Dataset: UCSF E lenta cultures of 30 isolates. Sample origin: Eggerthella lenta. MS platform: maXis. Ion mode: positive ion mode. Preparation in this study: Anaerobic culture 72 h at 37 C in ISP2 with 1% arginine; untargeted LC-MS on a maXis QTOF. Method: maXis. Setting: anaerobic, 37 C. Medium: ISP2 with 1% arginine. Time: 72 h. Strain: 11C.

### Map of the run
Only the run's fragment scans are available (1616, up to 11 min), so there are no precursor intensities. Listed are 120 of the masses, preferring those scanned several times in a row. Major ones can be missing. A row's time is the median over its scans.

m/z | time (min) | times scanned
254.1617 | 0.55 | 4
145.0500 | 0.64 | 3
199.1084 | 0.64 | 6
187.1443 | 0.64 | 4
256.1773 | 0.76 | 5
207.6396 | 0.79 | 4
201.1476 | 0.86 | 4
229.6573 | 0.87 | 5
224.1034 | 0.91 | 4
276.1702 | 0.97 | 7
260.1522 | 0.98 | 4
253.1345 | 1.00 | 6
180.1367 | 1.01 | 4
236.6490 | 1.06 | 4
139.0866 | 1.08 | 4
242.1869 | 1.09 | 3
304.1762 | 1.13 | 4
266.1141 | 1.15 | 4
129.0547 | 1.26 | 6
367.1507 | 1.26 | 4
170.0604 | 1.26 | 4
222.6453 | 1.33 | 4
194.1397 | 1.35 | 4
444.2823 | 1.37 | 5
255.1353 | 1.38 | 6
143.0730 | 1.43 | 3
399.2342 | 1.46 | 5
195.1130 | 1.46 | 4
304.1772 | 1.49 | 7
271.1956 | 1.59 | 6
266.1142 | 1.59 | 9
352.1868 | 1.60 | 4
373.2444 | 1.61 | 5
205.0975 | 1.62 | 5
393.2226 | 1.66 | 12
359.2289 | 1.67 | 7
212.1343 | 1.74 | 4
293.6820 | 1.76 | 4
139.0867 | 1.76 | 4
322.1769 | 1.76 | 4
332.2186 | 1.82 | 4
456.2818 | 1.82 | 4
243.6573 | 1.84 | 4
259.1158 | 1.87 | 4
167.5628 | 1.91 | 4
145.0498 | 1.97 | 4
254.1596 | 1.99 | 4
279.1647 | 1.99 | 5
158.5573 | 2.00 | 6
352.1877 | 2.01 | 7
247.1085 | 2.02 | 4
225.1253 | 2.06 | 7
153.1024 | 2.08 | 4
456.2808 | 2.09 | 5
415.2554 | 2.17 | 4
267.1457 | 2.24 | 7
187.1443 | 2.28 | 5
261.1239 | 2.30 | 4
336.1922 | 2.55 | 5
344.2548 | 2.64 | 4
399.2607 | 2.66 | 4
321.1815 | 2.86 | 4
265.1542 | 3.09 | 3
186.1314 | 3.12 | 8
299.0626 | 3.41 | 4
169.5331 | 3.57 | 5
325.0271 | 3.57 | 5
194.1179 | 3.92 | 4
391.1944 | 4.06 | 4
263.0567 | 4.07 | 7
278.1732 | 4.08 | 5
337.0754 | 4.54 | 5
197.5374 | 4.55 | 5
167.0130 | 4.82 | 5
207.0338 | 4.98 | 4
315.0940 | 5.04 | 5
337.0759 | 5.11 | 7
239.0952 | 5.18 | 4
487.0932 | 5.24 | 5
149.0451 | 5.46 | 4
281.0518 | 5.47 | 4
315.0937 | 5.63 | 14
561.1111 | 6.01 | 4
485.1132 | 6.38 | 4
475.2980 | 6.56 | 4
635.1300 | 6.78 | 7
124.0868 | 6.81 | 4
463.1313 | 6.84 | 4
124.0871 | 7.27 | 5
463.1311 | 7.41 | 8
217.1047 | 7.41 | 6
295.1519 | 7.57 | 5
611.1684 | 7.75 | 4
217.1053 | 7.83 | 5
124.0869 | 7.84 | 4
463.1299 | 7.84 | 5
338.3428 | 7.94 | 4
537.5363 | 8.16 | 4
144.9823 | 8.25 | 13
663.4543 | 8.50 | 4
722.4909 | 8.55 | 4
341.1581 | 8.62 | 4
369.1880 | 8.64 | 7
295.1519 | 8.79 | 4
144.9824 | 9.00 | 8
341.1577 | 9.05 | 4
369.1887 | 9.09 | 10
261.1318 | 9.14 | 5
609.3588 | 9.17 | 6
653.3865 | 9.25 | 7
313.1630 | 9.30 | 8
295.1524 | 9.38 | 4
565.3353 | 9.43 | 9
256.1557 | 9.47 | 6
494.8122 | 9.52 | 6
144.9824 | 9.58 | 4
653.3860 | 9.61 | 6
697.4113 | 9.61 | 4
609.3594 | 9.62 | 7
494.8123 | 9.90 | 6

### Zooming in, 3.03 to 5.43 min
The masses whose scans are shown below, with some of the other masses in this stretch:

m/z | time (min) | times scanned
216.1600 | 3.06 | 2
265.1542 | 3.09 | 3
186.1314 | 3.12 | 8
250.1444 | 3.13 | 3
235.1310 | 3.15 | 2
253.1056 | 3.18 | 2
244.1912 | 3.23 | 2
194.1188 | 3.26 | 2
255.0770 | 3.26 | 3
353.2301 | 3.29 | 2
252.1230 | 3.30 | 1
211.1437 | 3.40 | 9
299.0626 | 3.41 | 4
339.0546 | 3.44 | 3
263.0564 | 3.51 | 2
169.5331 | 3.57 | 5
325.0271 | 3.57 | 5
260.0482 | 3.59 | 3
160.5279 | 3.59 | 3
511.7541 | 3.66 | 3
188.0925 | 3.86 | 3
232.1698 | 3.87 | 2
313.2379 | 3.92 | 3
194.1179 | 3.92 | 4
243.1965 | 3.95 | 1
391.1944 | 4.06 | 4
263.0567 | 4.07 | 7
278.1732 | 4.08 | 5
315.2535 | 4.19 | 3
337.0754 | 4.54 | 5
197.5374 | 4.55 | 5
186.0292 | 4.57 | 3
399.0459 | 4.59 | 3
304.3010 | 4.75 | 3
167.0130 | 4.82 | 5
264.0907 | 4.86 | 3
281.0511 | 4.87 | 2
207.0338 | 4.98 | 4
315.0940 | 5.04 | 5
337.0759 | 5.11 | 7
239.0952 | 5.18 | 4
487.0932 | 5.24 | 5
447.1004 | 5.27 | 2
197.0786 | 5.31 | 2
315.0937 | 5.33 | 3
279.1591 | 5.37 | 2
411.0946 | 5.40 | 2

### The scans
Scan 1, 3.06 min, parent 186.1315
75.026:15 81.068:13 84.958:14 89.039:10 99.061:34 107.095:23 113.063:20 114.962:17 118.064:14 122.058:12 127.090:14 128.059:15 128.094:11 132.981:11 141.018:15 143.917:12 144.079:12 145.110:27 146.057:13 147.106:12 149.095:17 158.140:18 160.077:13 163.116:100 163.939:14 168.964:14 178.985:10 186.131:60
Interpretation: Not annotated.

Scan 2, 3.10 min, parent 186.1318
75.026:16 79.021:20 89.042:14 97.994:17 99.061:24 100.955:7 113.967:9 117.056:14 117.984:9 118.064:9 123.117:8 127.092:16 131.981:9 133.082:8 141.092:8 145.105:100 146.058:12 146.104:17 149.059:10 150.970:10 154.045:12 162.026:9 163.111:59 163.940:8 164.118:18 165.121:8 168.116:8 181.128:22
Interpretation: Best ion formula, uncertain: C10H20NS+. Much of the strong signal is not assigned to this ion.

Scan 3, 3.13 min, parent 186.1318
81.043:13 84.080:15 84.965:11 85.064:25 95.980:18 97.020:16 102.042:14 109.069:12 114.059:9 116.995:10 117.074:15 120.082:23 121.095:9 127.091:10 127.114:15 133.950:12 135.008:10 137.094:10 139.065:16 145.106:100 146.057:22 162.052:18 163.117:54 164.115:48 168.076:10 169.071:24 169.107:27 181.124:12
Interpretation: Best ion formula, uncertain: C10H20NS+. Much of the strong signal is not assigned to this ion.

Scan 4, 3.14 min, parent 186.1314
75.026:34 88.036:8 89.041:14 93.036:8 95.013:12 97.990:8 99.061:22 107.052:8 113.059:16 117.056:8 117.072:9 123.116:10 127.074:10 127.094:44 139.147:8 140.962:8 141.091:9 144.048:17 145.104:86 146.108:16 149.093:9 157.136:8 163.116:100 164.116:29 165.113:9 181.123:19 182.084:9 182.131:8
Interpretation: No confident match or formula.

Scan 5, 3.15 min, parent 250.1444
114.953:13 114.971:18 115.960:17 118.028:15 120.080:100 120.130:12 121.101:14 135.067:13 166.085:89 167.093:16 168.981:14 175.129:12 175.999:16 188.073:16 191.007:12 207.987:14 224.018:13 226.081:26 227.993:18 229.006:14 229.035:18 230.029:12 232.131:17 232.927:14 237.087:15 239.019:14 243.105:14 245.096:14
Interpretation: Ion formula C14H20NO3+; adduct and structure open. Much of the strong signal is not assigned to this ion.

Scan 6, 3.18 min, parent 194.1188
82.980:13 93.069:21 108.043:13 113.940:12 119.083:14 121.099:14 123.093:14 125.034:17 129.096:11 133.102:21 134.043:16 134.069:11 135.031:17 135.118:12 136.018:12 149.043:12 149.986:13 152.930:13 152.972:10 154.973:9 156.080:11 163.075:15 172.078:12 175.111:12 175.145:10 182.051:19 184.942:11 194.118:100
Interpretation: Best ion formula, uncertain: C11H16NO2+. This scan alone may not settle the call. Much of the strong signal is not assigned to this ion.

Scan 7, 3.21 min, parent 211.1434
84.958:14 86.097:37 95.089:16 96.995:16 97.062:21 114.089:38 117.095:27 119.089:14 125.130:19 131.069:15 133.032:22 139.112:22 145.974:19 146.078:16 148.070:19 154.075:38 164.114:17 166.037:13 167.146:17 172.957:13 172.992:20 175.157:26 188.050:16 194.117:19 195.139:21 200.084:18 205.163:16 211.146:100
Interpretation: Neutral losses: NH3 to 194.117. By mass alone: 139.112 C9H15O+, 86.097 C5H12N+. Often a marker: 86.097 (leucine or isoleucine immonium); isomers are possible.

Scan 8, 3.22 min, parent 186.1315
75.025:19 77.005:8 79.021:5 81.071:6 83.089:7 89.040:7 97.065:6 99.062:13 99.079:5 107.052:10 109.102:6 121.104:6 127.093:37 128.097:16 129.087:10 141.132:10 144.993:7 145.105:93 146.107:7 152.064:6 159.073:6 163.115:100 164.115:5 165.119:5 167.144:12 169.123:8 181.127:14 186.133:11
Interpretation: By mass alone: 109.102 C8H13+, 81.071 C6H9+.

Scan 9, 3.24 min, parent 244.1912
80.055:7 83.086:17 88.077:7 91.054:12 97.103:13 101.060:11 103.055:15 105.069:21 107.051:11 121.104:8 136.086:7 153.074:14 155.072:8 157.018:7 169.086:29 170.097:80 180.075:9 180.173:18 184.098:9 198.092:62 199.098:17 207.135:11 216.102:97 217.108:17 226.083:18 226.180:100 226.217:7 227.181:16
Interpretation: C13H26NO3+; most likely C13H25NO3 as [M+H]+. No structure assigned. Much of the strong signal is not assigned to this ion.

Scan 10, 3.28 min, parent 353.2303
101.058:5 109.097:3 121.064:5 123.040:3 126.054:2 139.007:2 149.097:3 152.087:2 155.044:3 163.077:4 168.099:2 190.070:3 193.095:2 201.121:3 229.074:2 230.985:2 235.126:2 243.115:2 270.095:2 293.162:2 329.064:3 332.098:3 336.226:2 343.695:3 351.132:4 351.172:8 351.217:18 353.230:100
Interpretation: By mass alone: 149.097 C10H13O+.

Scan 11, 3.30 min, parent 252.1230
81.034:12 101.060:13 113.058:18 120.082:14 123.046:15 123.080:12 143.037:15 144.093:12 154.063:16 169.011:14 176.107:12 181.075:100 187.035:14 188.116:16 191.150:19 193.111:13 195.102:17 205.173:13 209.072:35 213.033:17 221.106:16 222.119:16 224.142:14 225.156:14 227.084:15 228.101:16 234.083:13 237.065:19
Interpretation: Neutral losses: C5H7NO3 to 123.080, C5H8O4 to 120.082. By mass alone: 120.082 C8H10N+, 81.034 C5H5O+.

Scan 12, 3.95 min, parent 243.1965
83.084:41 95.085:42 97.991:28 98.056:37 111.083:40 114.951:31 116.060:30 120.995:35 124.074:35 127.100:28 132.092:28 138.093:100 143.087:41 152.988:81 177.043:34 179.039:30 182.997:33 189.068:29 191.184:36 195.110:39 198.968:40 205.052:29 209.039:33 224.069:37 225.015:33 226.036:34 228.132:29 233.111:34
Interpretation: By mass alone: 95.085 C7H11+.

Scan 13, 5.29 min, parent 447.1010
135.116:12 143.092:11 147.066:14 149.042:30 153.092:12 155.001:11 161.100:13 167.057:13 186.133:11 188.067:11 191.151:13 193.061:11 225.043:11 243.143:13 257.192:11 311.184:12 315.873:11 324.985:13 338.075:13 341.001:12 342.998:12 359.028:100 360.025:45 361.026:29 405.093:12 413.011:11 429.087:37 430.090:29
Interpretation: Reads as siloxane background ion. This scan alone may not settle the call. Estimated probability 0.93.

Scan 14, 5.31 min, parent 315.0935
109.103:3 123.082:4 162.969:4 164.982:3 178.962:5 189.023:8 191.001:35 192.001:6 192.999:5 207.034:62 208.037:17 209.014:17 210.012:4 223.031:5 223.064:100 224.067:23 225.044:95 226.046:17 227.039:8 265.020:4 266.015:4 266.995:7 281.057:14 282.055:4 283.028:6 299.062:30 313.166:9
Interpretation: Reads as siloxane background ion. Estimated probability 0.95.

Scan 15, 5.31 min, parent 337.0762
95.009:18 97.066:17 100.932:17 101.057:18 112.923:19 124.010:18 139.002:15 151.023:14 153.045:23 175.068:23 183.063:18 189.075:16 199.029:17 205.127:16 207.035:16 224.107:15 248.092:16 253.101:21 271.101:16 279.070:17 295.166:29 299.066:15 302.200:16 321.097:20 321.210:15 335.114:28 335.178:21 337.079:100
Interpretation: By mass alone: 97.066 C6H9O+.

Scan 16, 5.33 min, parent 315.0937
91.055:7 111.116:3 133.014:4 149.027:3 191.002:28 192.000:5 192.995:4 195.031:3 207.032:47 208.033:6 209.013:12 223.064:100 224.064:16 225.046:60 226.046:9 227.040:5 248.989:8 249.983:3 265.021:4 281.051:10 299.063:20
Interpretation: Reads as siloxane background ion. Estimated probability 0.95.

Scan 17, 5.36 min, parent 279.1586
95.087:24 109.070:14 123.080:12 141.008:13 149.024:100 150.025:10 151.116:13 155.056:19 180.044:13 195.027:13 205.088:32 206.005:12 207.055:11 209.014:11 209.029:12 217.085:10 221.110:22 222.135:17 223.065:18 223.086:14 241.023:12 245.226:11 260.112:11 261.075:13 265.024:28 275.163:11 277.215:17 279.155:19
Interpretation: C16H23O4+; most likely C16H22O4 as [M+H]+. No structure assigned. Much of the strong signal is not assigned to this ion.

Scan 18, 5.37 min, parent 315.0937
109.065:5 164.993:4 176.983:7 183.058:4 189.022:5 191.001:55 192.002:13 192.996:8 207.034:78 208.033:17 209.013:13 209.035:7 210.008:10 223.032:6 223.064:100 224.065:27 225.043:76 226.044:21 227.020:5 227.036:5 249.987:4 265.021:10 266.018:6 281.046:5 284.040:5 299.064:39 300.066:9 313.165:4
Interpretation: Reads as siloxane background ion. Estimated probability 0.95.

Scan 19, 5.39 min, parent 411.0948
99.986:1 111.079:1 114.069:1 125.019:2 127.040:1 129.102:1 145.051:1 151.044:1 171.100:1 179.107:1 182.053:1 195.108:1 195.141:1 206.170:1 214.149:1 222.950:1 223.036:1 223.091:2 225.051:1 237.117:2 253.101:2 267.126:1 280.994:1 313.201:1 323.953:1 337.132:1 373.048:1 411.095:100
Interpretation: Best ion formula, uncertain: C20H15F3N2NaO3+. This ion alone may not settle the call.

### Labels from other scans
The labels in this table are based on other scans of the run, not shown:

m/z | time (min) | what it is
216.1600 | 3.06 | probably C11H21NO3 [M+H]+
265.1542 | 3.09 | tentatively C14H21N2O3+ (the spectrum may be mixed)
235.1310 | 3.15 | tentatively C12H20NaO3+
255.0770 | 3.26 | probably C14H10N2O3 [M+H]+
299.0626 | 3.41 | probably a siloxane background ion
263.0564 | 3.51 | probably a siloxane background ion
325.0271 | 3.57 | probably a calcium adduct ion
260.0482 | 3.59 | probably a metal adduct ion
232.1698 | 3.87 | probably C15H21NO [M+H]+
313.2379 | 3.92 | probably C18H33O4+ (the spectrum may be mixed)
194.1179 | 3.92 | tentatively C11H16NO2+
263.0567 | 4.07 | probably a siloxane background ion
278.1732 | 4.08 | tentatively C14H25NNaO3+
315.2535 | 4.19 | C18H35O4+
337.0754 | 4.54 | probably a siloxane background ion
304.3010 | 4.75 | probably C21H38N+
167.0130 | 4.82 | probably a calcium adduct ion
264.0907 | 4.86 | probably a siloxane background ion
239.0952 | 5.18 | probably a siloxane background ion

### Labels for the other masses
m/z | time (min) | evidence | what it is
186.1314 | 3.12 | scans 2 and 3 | tentatively C10H20NS+ (the spectrum may be mixed)
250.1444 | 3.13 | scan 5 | probably C14H20NO3+ (the spectrum may be mixed)
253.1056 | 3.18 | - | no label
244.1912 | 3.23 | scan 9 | probably C13H25NO3 [M+H]+ (the spectrum may be mixed)
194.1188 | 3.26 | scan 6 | tentatively C11H16NO2+ (the spectrum may be mixed)
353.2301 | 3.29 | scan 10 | no label
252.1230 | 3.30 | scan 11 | no label
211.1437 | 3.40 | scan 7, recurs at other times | no label (perhaps background, or a peak's tail)
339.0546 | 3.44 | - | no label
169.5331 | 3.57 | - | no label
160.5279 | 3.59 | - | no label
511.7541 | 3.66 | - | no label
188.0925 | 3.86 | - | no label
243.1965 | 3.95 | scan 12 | no label
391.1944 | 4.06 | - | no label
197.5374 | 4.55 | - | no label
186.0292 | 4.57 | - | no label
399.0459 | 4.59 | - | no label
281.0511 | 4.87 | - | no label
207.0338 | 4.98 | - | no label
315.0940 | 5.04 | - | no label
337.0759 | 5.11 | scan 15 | no label
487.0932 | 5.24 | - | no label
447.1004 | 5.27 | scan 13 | probably a siloxane background ion
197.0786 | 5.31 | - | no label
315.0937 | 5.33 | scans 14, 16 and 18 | probably a siloxane background ion
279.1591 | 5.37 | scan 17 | probably C16H22O4 [M+H]+ (the spectrum may be mixed)
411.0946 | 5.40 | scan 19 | tentatively C20H15F3N2NaO3+